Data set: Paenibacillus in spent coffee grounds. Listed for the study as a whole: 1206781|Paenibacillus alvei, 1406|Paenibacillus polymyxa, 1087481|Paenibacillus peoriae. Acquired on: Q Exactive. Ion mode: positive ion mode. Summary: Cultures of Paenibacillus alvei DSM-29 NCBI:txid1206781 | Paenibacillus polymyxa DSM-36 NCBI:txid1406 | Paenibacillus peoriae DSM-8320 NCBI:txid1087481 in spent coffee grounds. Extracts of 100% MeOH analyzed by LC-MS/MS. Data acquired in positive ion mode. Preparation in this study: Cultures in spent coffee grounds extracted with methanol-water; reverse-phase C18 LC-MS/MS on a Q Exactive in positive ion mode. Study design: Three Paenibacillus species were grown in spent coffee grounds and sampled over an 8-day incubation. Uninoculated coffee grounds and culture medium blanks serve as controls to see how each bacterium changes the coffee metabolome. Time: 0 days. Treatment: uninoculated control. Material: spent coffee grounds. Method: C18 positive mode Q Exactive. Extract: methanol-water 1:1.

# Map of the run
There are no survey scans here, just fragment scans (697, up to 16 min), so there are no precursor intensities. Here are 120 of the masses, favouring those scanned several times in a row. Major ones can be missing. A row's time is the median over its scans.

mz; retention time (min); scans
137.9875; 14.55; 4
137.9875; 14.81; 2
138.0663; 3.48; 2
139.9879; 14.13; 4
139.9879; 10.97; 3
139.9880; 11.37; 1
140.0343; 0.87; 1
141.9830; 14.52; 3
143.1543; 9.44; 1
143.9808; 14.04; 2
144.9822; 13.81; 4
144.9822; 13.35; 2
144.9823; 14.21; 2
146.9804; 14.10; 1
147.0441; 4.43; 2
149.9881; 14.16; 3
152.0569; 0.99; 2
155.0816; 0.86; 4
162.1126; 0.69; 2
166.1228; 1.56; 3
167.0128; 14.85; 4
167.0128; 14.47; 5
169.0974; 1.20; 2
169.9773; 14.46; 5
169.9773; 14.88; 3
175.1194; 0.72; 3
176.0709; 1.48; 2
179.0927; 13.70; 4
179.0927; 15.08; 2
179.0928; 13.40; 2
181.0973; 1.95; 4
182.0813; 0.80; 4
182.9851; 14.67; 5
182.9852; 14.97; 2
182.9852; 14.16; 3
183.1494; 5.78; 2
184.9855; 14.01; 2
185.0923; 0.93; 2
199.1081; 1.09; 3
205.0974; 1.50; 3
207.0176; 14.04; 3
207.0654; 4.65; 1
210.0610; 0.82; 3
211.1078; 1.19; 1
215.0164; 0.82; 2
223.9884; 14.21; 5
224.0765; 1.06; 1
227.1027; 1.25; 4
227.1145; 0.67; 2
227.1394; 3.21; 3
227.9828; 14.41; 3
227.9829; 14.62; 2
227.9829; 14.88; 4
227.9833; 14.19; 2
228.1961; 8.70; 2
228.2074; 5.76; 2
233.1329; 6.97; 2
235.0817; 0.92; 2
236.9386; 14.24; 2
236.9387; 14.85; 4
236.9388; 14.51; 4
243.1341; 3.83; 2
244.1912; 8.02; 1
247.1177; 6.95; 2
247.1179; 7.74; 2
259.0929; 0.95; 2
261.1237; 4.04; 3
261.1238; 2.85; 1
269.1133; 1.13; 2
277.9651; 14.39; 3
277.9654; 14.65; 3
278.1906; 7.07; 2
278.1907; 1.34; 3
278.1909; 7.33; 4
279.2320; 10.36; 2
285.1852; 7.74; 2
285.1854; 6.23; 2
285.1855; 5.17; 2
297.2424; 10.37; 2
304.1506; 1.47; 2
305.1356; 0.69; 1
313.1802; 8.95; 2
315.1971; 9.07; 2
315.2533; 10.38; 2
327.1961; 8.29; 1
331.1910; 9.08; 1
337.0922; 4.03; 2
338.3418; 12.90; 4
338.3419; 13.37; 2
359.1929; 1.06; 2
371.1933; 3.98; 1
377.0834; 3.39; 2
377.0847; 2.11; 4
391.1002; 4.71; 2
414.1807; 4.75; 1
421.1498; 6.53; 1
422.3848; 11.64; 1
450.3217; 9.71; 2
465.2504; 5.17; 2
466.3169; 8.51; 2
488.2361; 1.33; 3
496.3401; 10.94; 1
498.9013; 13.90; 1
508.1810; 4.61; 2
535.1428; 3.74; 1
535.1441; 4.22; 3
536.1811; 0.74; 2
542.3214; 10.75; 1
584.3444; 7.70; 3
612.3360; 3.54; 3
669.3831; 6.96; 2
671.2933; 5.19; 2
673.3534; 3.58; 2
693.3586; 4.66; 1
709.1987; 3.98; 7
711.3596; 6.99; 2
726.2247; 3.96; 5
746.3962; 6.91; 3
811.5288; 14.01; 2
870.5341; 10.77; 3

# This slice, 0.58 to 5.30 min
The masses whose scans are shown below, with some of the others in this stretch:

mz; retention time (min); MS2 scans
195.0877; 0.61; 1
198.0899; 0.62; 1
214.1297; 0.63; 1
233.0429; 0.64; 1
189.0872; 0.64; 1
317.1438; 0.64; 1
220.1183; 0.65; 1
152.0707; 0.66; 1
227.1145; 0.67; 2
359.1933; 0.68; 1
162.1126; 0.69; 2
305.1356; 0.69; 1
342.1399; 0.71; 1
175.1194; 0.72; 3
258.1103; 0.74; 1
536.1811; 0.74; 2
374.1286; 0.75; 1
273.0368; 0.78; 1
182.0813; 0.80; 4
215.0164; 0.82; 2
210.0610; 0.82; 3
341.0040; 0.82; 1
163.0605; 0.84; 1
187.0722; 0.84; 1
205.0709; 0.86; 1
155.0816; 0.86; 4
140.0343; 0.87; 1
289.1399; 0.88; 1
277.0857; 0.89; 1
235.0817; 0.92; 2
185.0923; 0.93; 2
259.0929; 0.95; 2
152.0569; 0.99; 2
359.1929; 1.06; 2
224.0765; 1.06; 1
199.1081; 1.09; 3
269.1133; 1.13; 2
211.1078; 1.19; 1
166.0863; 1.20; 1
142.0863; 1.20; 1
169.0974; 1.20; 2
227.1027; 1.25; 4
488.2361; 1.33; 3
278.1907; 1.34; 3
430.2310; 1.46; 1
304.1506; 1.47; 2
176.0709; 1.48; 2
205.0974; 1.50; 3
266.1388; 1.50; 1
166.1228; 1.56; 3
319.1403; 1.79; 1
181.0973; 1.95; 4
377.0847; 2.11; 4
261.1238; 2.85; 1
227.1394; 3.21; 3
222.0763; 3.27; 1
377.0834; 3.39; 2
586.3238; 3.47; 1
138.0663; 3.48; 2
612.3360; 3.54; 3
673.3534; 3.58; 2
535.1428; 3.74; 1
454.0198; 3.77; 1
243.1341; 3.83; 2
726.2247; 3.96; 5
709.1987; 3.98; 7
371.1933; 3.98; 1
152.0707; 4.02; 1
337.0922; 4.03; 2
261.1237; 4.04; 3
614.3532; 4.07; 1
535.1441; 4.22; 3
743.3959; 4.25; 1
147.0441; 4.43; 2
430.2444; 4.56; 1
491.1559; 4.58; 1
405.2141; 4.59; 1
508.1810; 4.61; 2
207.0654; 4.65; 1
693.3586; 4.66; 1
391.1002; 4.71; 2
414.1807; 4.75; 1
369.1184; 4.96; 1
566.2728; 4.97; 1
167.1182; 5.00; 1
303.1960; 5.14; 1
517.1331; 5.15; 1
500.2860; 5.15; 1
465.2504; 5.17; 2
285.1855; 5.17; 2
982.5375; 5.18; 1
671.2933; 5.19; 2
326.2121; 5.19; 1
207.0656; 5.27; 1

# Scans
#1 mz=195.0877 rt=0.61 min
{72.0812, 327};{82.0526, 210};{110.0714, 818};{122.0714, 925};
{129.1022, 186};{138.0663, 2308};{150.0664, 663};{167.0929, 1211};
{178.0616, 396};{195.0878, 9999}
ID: Composition C8H11N4O2+; not identified further.
Assigned peaks:
110.0714: C5H8N3+
122.0714: C6H8N3+
138.0663: C6H8N3O+
150.0664: C7H8N3O+
167.0929: C7H11N4O+
178.0616: C8H8N3O2+
195.0878: precursor

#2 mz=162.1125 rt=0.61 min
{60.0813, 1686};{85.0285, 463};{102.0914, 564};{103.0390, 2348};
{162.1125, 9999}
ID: Composition C7H16NO3+; not identified further.
Assigned peaks:
60.0813: C3H10N+
85.0285: C4H5O2+
102.0914: C5H12NO+
103.0390: C4H7O3+
162.1125: precursor

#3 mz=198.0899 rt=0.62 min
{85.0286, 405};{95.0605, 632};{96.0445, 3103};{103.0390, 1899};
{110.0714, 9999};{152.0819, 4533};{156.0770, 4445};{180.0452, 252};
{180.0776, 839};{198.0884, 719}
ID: Likely formula C8H11N3O3 ([M+H]+, ion C8H12N3O3+).
Assigned peaks:
85.0286: C4H5O2+
95.0605: C5H7N2+
96.0445: C5H6NO+
103.0390: C4H7O3+
110.0714: C5H8N3+
152.0819: C7H10N3O+
156.0770: C6H10N3O2+
180.0776: C8H10N3O2+
198.0884: precursor

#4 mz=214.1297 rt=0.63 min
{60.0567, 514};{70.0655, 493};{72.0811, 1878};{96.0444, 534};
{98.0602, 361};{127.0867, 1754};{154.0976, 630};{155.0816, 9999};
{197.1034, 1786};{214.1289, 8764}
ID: Likely formula C8H15N5O2 ([M+H]+, ion C8H16N5O2+). Class: Carboxylic acids and derivatives.
Chance of each structure for C8H15N5O2 [M+H]+:
43% 2-[3-[(2S)-3,6-dioxopiperazin-2-yl]propyl]guanidine, NC(N)=NCCCC1NC(=O)CNC1=O
3% CC1(C)C(=O)NC(=O)N1CCN=C(N)N
3% CN1C(=O)CNC(=O)C1CCN=C(N)N (in silico)
51% something else
Assigned peaks:
70.0655: C4H8N+
72.0811: C4H10N+
96.0444: C5H6NO+
127.0867: C6H11N2O+
154.0976: C7H12N3O+
155.0816: C7H11N2O2+
197.1034: C8H13N4O2+
214.1289: precursor

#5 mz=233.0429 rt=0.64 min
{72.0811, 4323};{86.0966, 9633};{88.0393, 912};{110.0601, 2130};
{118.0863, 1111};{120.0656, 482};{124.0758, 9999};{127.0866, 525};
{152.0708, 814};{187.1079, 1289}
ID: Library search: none. No formula scored well. Fragments with one fitting formula: 88.0393 C3H6NO2+, 72.0811 C4H10N+.

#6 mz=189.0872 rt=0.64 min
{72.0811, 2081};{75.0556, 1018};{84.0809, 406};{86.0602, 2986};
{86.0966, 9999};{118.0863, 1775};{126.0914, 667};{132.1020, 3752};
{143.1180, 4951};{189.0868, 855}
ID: Likely formula C7H12N2O4 ([M+H]+, ion C7H13N2O4+). Class: Carboxylic acids and derivatives.
Chance of each structure for C7H12N2O4 [M+H]+:
23% O=C(O)CNC(=O)C1CC(O)CN1
3% glycyl-hydroxyproline, NCC(=O)N1CC(O)CC1C(=O)O
74% something else
Assigned peaks:
72.0811: C4H10N+
75.0556: C2H7N2O+
84.0809: C5H10N+
86.0602: C4H8NO+
86.0966: C5H12N+
118.0863: C5H12NO2+
189.0868: precursor

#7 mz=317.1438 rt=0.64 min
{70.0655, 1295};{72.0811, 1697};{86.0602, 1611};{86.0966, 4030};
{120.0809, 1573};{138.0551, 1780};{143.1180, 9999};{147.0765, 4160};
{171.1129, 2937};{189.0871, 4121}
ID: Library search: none. No formula scored well. Fragments with one fitting formula: 171.1129 C8H15N2O2+, 147.0765 C5H11N2O3+, 143.1180 C7H15N2O+, 138.0551 C7H8NO2+, 120.0809 C8H10N+, 86.0966 C5H12N+, 86.0602 C4H8NO+, 72.0811 C4H10N+, 70.0655 C4H8N+. Commonly read as 120.0809 (phenylalanine immonium), 86.0966 (leucine or isoleucine immonium), though other structures fit.

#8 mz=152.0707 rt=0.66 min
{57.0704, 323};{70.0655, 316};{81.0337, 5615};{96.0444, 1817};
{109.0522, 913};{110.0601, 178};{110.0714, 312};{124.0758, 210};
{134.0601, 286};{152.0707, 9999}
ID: Composition C8H10NO2+; not identified further.
Assigned peaks:
70.0655: C4H8N+
81.0337: C5H5O+
96.0444: C5H6NO+
109.0522: C6H7NO+•
134.0601: C8H8NO+
152.0707: precursor

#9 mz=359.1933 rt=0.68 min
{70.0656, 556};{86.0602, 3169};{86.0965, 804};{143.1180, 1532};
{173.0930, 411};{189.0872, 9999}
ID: Likely formula C15H26N4O6 ([M+H]+, ion C15H27N4O6+). Class: Carboxylic acids and derivatives.
Chance of each structure for C15H26N4O6 [M+H]+:
10% CC(C)CC(NC(=O)CN)C(=O)N1CC(O)CC1C(=O)NCC(=O)O (in silico)
4% CCC(C)C(NC(=O)CN)C(=O)N1CC(O)CC1C(=O)NCC(=O)O (in silico)
86% something else
Assigned peaks:
70.0656: C4H8N+
86.0602: C4H8NO+
86.0965: C5H12N+
143.1180: C7H15N2O+
173.0930: C7H13N2O3+
189.0872: C7H13N2O4+

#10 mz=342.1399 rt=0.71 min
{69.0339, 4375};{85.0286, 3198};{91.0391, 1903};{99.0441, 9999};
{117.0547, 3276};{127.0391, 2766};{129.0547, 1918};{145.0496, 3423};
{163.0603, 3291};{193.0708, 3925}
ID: Likely formula C12H20O10 ([M+NH4]+, ion C12H24NO10+).
Assigned peaks:
69.0339: C4H5O+
85.0286: C4H5O2+
91.0391: C3H7O3+
99.0441: C5H7O2+
117.0547: C5H9O3+
127.0391: C6H7O3+
129.0547: C6H9O3+
145.0496: C6H9O4+
163.0603: C6H11O5+
193.0708: C7H13O6+

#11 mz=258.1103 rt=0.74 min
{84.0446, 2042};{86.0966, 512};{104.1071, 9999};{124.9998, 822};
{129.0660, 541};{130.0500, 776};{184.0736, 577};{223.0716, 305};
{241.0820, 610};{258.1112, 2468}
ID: Formula C8H21NO6P, ion [M]+. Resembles Glycero-3-phosphocholine (C[N+](C)(C)CCOP(=O)(O)OCC(O)CO) but not peak for peak; possibly an isomer.
Assigned peaks:
86.0966: C5H12N+
104.1071: C5H14NO+
124.9998: C2H6O4P+
184.0736: C5H15NO4P+
258.1112: precursor

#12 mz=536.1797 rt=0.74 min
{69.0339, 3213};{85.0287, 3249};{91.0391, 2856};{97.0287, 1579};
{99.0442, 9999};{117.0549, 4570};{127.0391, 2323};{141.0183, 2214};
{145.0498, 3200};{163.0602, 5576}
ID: Likely formula C18H30O17 ([M+NH4]+, ion C18H34NO17+).
Assigned peaks:
69.0339: C4H5O+
85.0287: C4H5O2+
91.0391: C3H7O3+
97.0287: C5H5O2+
99.0442: C5H7O2+
117.0549: C5H9O3+
127.0391: C6H7O3+
141.0183: C6H5O4+
145.0498: C6H9O4+
163.0602: C6H11O5+

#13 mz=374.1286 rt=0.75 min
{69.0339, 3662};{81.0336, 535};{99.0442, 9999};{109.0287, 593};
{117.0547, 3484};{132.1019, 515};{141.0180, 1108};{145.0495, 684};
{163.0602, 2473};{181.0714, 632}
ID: Composition C12H24NO12+; not identified further.
Assigned peaks:
69.0339: C4H5O+
81.0336: C5H5O+
99.0442: C5H7O2+
109.0287: C6H5O2+
117.0547: C5H9O3+
141.0180: C6H5O4+
145.0495: C6H9O4+
163.0602: C6H11O5+
181.0714: C6H13O6+

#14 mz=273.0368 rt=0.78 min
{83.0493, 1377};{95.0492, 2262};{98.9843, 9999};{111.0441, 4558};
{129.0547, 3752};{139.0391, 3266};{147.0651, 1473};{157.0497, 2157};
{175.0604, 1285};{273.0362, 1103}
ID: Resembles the [M+H-H2O]+ spectrum of 6-phosphogluconic acid (O=C(O)C(O)C(O)C(O)C(O)COP(=O)(O)O, m/z 259.0213); the precursor differs by +CH2. That gives C7H14O9P+. The link is tentative.
Assigned peaks:
83.0493: C5H7O+
98.9843: H4O4P+
111.0441: C6H7O2+
129.0547: C6H9O3+
139.0391: C7H7O3+
175.0604: C7H11O5+
273.0362: precursor

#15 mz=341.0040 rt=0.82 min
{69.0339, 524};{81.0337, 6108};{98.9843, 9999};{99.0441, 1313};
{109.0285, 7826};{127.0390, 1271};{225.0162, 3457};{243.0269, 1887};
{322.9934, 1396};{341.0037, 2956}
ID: Likely formula C6H14O12P2 ([M+H]+, ion C6H15O12P2+).
Chance of each structure for C6H14O12P2 [M+H]+:
16% 1,6-di-O-phosphono-fructose, O=C(COP(=O)(O)O)C(O)C(O)C(O)COP(=O)(O)O
14% Fosfructose, O=P(O)(O)OCC1OC(O)(COP(=O)(O)O)C(O)C1O
9% 1D-Myo-inositol 1,3-bisphosphate, O=P(O)(O)OC1C(O)C(O)C(O)C(OP(=O)(O)O)C1O
7% Glucose-1,6-diphosphate, O=P(O)(O)OCC1OC(OP(=O)(O)O)C(O)C(O)C1O
4% O=P(O)(O)OCC1OC(O)C(OP(=O)(O)O)C(O)C1O (in silico)
50% something else
Assigned peaks:
69.0339: C4H5O+
81.0337: C5H5O+
98.9843: H4O4P+
99.0441: C5H7O2+
109.0285: C6H5O2+
127.0390: C6H7O3+
243.0269: C6H12O8P+
322.9934: C6H13O11P2+
341.0037: precursor

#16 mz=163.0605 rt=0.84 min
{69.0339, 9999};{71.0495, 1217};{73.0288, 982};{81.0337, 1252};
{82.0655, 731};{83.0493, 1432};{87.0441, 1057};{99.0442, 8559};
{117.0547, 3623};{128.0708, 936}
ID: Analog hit: Mannitol | OCC(O)C(O)C(O)C(O)CO | [M+H-H2O]+ | delta -2.0157 | -H2. Ion formula C6H11O5+. The scaffold is a hypothesis.
Assigned peaks:
69.0339: C4H5O+
71.0495: C4H7O+
73.0288: C3H5O2+
81.0337: C5H5O+
83.0493: C5H7O+
87.0441: C4H7O2+
99.0442: C5H7O2+
117.0547: C5H9O3+

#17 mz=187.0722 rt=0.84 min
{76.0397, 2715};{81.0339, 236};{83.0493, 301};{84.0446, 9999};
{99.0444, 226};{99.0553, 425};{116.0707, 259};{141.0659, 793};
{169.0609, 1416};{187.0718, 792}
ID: Composition C7H11N2O4+; not identified further. Class: Carboxylic acids and derivatives.
Chance of each structure:
28% NC(CCC(=O)O)C(=O)NCC(=O)O as [M+H-H2O]+
19% Pyroglutamylglycine, O=C(O)CNC(=O)C1CCC(O)=N1 as [M+H]+
53% something else
Assigned peaks:
76.0397: C2H6NO2+
84.0446: C4H6NO+
99.0553: C4H7N2O+
141.0659: C6H9N2O2+
169.0609: C7H9N2O3+
187.0718: precursor

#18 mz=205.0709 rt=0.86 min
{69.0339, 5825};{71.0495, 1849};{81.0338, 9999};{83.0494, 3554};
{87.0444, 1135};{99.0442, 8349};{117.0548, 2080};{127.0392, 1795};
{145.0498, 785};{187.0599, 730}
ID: Likely formula C8H12O6 ([M+H]+, ion C8H13O6+).
Assigned peaks:
69.0339: C4H5O+
71.0495: C4H7O+
81.0338: C5H5O+
83.0494: C5H7O+
87.0444: C4H7O2+
99.0442: C5H7O2+
117.0548: C5H9O3+
127.0392: C6H7O3+
145.0498: C6H9O4+
187.0599: C8H11O5+

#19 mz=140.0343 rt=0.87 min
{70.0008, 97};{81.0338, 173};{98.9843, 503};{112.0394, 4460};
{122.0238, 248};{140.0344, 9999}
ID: Likely formula C6H5NO3 ([M+H]+, ion C6H6NO3+).
Chance of each structure for C6H5NO3 [M+H]+:
7% 5-Hydroxypicolinic acid, O=C(O)c1ccc(O)cn1
4% 3-hydroxypicolinic acid, O=C(O)c1ncccc1O
3% 3-hydroxy-4-oxo-1H-pyridine-2-carbaldehyde, O=Cc1[nH]ccc(=O)c1O
86% something else
Assigned peaks:
112.0394: C5H6NO2+
122.0238: C6H4NO2+
140.0344: precursor

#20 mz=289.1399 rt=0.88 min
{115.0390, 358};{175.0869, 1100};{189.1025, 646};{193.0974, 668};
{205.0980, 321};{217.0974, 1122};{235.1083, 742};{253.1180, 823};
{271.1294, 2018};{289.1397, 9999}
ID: Likely formula C12H20N2O6 ([M+H]+, ion C12H21N2O6+). Class: Diazines.
Chance of each structure for C12H20N2O6 [M+H]+:
13% 4-[6-(2,3,4-trihydroxybutyl)pyrazin-2-yl]butane-1,2,3-triol, OCC(O)C(O)Cc1cncc(CC(O)C(O)CO)n1
9% 1-[5-(3,4-dihydroxybutyl)pyrazin-2-yl]butane-1,2,3,4-tetrol, OCC(O)CCc1cnc(C(O)C(O)C(O)CO)cn1
6% 4-[5-(2,3,4-trihydroxybutyl)pyrazin-2-yl]butane-1,2,3-triol, OCC(O)C(O)Cc1cnc(CC(O)C(O)CO)cn1 (in silico)
3% 1-[5-(4,4-dihydroxybutyl)pyrazin-2-yl]butane-1,2,3,4-tetrol, OCC(O)C(O)C(O)c1cnc(CCCC(O)O)cn1
69% something else
Assigned peaks:
115.0390: C5H7O3+
175.0869: C10H11N2O+
189.1025: C11H13N2O+
193.0974: C10H13N2O2+
205.0980: C11H13N2O2+
217.0974: C12H13N2O2+
235.1083: C12H15N2O3+
253.1180: C12H17N2O4+
271.1294: C12H19N2O5+
289.1397: precursor

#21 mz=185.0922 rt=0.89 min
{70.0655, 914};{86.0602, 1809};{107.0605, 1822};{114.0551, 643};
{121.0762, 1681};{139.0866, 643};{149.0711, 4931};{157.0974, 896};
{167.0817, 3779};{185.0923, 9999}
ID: Likely formula C8H12N2O3 ([M+H]+, ion C8H13N2O3+).
Chance of each structure for C8H12N2O3 [M+H]+:
40% 4-pyrazin-2-ylbutane-1,2,3-triol, OCC(O)C(O)Cc1cnccn1
8% 3-[3-(hydroxymethyl)pyrazin-2-yl]propane-1,2-diol, OCc1nccnc1CC(O)CO
4% 3-[5-(hydroxymethyl)pyrazin-2-yl]propane-1,2-diol, OCc1cnc(CC(O)CO)cn1
48% something else
Assigned peaks:
70.0655: C4H8N+
86.0602: C4H8NO+
107.0605: C6H7N2+
114.0551: C5H8NO2+
121.0762: C7H9N2+
139.0866: C7H11N2O+
149.0711: C8H9N2O+
157.0974: C7H13N2O2+
167.0817: C8H11N2O2+
185.0923: precursor

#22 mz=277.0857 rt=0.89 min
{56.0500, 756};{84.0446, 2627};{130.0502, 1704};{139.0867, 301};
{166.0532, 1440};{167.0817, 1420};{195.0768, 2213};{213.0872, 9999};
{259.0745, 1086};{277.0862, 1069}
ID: Composition C10H17N2O5S+; not identified further. Class: Carboxylic acids and derivatives.
Assigned peaks:
56.0500: C3H6N+
84.0446: C4H6NO+
130.0502: C5H8NO3+
166.0532: C5H12NO3S+
167.0817: C8H11N2O2+
195.0768: C9H11N2O3+
213.0872: C9H13N2O4+
259.0745: C10H15N2O4S+
277.0862: precursor

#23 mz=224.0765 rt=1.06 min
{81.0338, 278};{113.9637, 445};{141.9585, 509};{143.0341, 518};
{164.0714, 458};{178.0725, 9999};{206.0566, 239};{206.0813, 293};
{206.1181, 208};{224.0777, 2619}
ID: Best ion formula, uncertain: C7H14NO7+. This spectrum alone may not be enough to confirm it.

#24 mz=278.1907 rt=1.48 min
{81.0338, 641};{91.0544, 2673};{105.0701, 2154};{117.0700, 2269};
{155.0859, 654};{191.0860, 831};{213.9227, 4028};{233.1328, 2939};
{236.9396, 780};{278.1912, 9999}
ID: Composition C20H24N+; not identified further. Class: Dibenzocycloheptenes.
Assigned peaks:
91.0544: C7H7+
105.0701: C8H9+
117.0700: C9H9+
155.0859: C12H11+
191.0860: C15H11+
233.1328: C18H17+
278.1912: precursor

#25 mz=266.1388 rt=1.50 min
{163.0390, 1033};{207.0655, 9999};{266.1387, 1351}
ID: Likely Caffeoylcholine, C[N+](C)(C)CCOC(=O)C=Cc1ccc(O)c(O)c1 or a close isomer (C14H20NO4, [M]+).
Chance of each structure for C14H20NO4 [M]+:
33% Caffeoylcholine, C[N+](C)(C)CCOC(=O)C=Cc1ccc(O)c(O)c1
67% something else
Assigned peaks:
163.0390: C9H7O3+
207.0655: C11H11O4+
266.1387: precursor

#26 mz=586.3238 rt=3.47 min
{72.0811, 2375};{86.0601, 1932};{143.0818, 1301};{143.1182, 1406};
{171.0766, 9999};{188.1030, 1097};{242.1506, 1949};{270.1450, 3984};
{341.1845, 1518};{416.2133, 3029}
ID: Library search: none. Formula candidates: C30H44N5O7+, score 0.20. Fragments with one fitting formula: 171.0766 C7H11N2O3+, 143.1182 C7H15N2O+, 143.0818 C6H11N2O2+, 86.0601 C4H8NO+, 72.0811 C4H10N+.

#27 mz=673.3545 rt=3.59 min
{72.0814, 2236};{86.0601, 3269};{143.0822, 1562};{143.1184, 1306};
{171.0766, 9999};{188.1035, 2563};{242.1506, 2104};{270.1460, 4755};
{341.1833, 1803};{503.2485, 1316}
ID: Likely formula C28H48N8O11 ([M+H]+, ion C28H49N8O11+).
Assigned peaks:
72.0814: C4H10N+
86.0601: C4H8NO+
143.0822: C6H11N2O2+
143.1184: C7H15N2O+
171.0766: C7H11N2O3+
188.1035: C7H14N3O3+
242.1506: C11H20N3O3+

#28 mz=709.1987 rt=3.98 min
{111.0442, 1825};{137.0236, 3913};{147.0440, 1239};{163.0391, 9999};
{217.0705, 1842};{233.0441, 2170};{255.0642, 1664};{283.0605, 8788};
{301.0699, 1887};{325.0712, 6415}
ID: Likely formula C32H36O18 ([M+H]+, ion C32H37O18+). This scan alone may not settle the call.
Assigned peaks:
111.0442: C6H7O2+
137.0236: C7H5O3+
147.0440: C9H7O2+
163.0391: C9H7O3+
217.0705: C9H13O6+
233.0441: C12H9O5+
283.0605: C16H11O5+
301.0699: C16H13O6+
325.0712: C18H13O6+

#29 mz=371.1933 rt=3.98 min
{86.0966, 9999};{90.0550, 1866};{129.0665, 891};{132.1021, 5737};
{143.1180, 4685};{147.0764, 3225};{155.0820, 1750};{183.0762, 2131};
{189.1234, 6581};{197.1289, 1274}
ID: Best ion formula, uncertain: C16H27N4O6+.
Assigned peaks:
86.0966: C5H12N+
90.0550: C3H8NO2+
129.0665: C5H9N2O2+
132.1021: C6H14NO2+
143.1180: C7H15N2O+
147.0764: C5H11N2O3+
155.0820: C7H11N2O2+
183.0762: C8H11N2O3+
189.1234: C8H17N2O3+
197.1289: C10H17N2O2+

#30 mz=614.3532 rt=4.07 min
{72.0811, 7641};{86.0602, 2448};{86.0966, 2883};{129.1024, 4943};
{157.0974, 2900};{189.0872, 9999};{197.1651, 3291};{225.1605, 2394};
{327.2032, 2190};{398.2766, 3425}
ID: Likely formula C27H47N7O9 ([M+H]+, ion C27H48N7O9+).
Assigned peaks:
72.0811: C4H10N+
86.0602: C4H8NO+
86.0966: C5H12N+
129.1024: C6H13N2O+
157.0974: C7H13N2O2+
189.0872: C7H13N2O4+
197.1651: C11H21N2O+
225.1605: C12H21N2O2+
327.2032: C15H27N4O4+

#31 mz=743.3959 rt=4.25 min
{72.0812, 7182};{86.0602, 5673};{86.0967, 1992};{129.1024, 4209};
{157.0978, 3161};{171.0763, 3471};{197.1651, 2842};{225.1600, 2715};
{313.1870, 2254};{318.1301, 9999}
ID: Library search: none. No formula scored well. Fragments with one fitting formula: 171.0763 C7H11N2O3+, 157.0978 C7H13N2O2+, 129.1024 C6H13N2O+, 86.0967 C5H12N+, 86.0602 C4H8NO+, 72.0812 C4H10N+. Commonly read as 86.0967 (leucine or isoleucine immonium), though other structures fit.

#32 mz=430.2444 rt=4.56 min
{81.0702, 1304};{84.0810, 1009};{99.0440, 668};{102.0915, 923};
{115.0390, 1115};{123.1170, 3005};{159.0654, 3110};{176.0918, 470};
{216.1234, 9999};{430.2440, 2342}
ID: Likely COC(=O)CCC(=O)OCCN1C(C)(C)CC(OC(=O)CCC(=O)OC)CC1(C)C (C21H35NO8, [M+H]+).
Chance of each structure for C21H35NO8 [M+H]+:
78% COC(=O)CCC(=O)OCCN1C(C)(C)CC(OC(=O)CCC(=O)OC)CC1(C)C
22% something else
Assigned peaks:
81.0702: C6H9+
84.0810: C5H10N+ tetrahydropyridinium (piperidine type)
99.0440: C5H7O2+
102.0915: C5H12NO+
115.0390: C5H7O3+ from *C(=O)CCC(=O)OC
123.1170: C9H15+
159.0654: C7H11O4+ from *CCOC(=O)CCC(=O)OC
176.0918: C7H14NO4+
216.1234: C10H18NO4+
430.2440: precursor

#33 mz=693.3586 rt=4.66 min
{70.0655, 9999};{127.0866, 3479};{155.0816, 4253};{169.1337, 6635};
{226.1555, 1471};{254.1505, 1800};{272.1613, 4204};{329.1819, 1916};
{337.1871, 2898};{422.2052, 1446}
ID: Likely formula C31H48N8O10 ([M+H]+, ion C31H49N8O10+). Class: Polypeptides.
Chance of each structure for C31H48N8O10 [M+H]+:
14% CC(C)C(NC(=O)C1CCCN1C(=O)CNC(=O)C1CCC(=O)N1)C(=O)NCC(=O)N1CCCC1C(=O)NC(C(=O)NCC(=O)O)C(C)C (in silico)
86% something else
Assigned peaks:
70.0655: C4H8N+
127.0866: C6H11N2O+
155.0816: C7H11N2O2+
169.1337: C9H17N2O+
226.1555: C11H20N3O2+
254.1505: C12H20N3O3+

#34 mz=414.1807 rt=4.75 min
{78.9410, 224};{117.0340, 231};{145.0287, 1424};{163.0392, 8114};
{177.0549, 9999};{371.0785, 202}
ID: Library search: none. Formula candidates: C16H34NO7P2+, score 0.32; C25H24N3O3+, score 0.14.

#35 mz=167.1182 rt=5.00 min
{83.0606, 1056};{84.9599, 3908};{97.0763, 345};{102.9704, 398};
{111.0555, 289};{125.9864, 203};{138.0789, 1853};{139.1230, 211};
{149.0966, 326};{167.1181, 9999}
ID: Likely formula C9H14N2O ([M+H]+, ion C9H15N2O+).

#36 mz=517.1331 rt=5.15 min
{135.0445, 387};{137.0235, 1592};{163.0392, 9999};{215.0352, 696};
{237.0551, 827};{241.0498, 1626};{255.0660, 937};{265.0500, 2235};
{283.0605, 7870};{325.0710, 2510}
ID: Likely formula C25H24O12 ([M+H]+, ion C25H25O12+).
Chance of each structure for C25H24O12 [M+H]+:
8% O=C(C=Cc1ccc2c(c1)OC(=O)CC(c1ccc(O)c(O)c1)O2)OC1CC(O)(C(=O)O)CC(O)C1O (in silico)
7% Cynarin, O=C(C=Cc1ccc(O)c(O)c1)OC1CC(OC(=O)C=Cc2ccc(O)c(O)c2)(C(=O)O)CC(O)C1O
6% 3,4-di-O-caffeoylquinic acid, O=C(C=Cc1ccc(O)c(O)c1)OC1CC(O)(C(=O)O)CC(O)C1OC(=O)C=Cc1ccc(O)c(O)c1
5% Isochlorogenic acid A, O=C(C=Cc1ccc(O)c(O)c1)OC1CC(O)(C(=O)O)CC(OC(=O)C=Cc2ccc(O)c(O)c2)C1O
74% something else
Assigned peaks:
137.0235: C7H5O3+
163.0392: C9H7O3+
237.0551: C15H9O3+
241.0498: C14H9O4+
255.0660: C15H11O4+
265.0500: C16H9O4+
283.0605: C16H11O5+
325.0710: C18H13O6+

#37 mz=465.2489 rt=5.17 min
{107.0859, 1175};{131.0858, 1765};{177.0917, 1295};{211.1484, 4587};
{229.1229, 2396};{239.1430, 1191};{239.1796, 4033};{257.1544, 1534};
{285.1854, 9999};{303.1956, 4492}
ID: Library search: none. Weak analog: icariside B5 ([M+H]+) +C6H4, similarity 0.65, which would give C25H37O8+. Formula candidates: C25H37O8+, score 0.87. If right, neutral C25H36O8, [M+H]+. Under C25H37O8+: fragments: 303.1956 C19H27O3+, 285.1854 C19H25O2+, 257.1544 C17H21O2+, 239.1796 C18H23+, 239.1430 C17H19O+, 229.1229 C15H17O2+, 211.1484 C16H19+, 177.0917 C11H13O2+, 131.0858 C10H11+, 107.0859 C8H11+. Precursor loses C6H10O5 to 303.1956, C6H12O6 to 285.1854.

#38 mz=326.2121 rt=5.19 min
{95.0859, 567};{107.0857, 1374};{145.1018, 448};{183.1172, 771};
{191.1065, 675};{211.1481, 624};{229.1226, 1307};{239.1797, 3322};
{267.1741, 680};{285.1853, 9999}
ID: Best ion formula, uncertain: C21H28NO2+.
Assigned peaks:
95.0859: C7H11+
107.0857: C8H11+
145.1018: C11H13+
183.1172: C14H15+
191.1065: C12H15O2+
211.1481: C16H19+
229.1226: C15H17O2+
239.1797: C18H23+
267.1741: C19H23O+
285.1853: C19H25O2+

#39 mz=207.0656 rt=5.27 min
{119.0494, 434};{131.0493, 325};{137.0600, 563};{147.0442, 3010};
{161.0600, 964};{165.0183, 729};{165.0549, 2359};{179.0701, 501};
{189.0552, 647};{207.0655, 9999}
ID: Composition C11H11O4+; not identified further.
Assigned peaks:
119.0494: C8H7O+
131.0493: C9H7O+
137.0600: C8H9O2+
147.0442: C9H7O2+
161.0600: C10H9O2+
165.0183: C8H5O4+
165.0549: C9H9O3+
179.0701: C10H11O3+
189.0552: C11H9O3+
207.0655: precursor

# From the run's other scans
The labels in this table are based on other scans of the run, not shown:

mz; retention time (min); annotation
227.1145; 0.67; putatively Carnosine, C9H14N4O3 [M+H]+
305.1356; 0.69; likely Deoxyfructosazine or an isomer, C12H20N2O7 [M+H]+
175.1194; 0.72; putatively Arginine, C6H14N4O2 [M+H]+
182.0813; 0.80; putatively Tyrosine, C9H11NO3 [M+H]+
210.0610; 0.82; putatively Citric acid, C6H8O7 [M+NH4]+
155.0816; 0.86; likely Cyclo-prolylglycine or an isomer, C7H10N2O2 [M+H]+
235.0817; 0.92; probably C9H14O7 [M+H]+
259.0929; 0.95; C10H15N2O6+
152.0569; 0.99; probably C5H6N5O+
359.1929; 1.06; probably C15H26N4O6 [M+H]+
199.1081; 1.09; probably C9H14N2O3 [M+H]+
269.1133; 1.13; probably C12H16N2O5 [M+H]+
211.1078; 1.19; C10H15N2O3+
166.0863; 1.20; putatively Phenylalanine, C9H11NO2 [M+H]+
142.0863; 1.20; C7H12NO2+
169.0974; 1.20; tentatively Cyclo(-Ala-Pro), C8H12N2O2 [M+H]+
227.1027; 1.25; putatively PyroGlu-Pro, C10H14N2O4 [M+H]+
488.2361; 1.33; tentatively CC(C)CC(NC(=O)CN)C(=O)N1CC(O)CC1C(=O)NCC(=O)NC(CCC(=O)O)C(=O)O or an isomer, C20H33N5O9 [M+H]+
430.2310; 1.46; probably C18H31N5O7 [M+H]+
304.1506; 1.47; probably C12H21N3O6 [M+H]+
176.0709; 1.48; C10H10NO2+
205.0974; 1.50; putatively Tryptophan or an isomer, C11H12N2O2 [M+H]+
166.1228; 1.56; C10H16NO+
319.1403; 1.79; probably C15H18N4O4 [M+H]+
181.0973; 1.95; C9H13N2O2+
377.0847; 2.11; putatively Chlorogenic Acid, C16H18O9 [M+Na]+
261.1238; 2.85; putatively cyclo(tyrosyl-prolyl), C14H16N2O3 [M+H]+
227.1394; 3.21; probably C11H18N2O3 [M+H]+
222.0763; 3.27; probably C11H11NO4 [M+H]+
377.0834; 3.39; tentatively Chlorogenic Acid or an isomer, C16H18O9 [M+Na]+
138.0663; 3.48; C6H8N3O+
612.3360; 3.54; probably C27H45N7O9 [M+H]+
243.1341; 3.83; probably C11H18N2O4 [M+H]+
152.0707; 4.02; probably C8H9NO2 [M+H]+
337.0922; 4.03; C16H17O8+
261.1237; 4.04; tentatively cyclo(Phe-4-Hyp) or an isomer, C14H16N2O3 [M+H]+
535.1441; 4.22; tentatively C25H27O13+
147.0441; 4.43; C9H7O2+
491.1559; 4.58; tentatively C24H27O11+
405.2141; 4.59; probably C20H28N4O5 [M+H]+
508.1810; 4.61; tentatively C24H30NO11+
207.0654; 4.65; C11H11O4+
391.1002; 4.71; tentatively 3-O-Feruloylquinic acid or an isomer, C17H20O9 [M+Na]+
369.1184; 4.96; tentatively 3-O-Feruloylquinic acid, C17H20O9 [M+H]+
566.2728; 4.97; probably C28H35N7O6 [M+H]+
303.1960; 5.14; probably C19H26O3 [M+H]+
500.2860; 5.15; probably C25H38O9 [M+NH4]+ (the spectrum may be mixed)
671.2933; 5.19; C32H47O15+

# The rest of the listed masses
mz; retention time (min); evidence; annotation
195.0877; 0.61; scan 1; C8H11N4O2+
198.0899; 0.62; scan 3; probably C8H11N3O3 [M+H]+
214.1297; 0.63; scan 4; probably C8H15N5O2 [M+H]+
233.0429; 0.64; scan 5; unknown
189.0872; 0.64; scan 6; probably C7H12N2O4 [M+H]+
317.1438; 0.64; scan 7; unknown
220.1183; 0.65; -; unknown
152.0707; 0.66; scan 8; C8H10NO2+
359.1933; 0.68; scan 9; probably C15H26N4O6 [M+H]+
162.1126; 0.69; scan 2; C7H16NO3+
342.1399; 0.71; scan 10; probably C12H20O10 [M+NH4]+
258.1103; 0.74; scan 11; tentatively Glycero-3-phosphocholine or an isomer, C8H21NO6P [M]+
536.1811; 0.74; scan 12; probably C18H30O17 [M+NH4]+
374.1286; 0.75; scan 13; C12H24NO12+
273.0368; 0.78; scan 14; C7H14O9P+
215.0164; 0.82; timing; probably [M+Na]+ of the molecule that gives 210.0610 (putatively Citric acid)
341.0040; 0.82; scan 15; probably C6H14O12P2 [M+H]+
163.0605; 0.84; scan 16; C6H11O5+
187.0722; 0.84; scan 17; C7H11N2O4+
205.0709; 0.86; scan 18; probably C8H12O6 [M+H]+
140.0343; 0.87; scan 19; probably C6H5NO3 [M+H]+
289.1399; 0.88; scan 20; probably C12H20N2O6 [M+H]+
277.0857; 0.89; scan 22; C10H17N2O5S+
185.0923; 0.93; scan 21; probably C8H12N2O3 [M+H]+
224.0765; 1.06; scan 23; tentatively C7H14NO7+
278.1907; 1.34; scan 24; C20H24N+
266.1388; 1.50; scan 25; likely Caffeoylcholine or an isomer, C14H20NO4 [M]+
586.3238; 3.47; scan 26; unknown
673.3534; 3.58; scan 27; probably C28H48N8O11 [M+H]+
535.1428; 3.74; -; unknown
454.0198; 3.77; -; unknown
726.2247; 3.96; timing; probably [M+NH4]+ of the molecule that gives 709.1987 (C32H36O18)
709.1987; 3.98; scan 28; probably C32H36O18 [M+H]+
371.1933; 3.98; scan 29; tentatively C16H27N4O6+
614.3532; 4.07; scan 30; probably C27H47N7O9 [M+H]+
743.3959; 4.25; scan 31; unknown
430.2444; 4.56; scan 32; likely COC(=O)CCC(=O)OCCN1C(C)(C)CC(OC(=O)CCC(=O)OC)CC1(C)C, C21H35NO8 [M+H]+, usually a lab contaminant
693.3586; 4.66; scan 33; probably C31H48N8O10 [M+H]+
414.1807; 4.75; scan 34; unknown
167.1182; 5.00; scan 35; probably C9H14N2O [M+H]+
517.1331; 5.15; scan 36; probably C25H24O12 [M+H]+
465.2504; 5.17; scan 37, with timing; probably [M+H-H2O]+ of the molecule that gives 500.2860 (C25H38O9)
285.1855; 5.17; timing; probably [M+H-H2O]+ of the molecule that gives 303.1960 (C19H26O3)
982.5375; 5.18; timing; probably [2M+NH4]+ of the molecule that gives 500.2860 (C25H38O9)
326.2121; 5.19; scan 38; tentatively C21H28NO2+
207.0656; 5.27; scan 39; C11H11O4+

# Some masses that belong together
- At 0.82 min, 2 masses probably come from one molecule, putatively Citric acid (C6H8O7): 210.0610 [M+NH4]+ and 215.0164 [M+Na]+.
- At 3.98 min, 2 masses probably come from one molecule, C32H36O18: 709.1987 [M+H]+ and 726.2247 [M+NH4]+.
- At 5.14 min, 2 masses probably come from one molecule, C19H26O3: 303.1960 [M+H]+ and 285.1855 [M+H-H2O]+.
- At 5.15 min, 3 masses probably come from one molecule, C25H38O9: 500.2860 [M+NH4]+, 465.2504 [M+H-H2O]+ and 982.5375 [2M+NH4]+.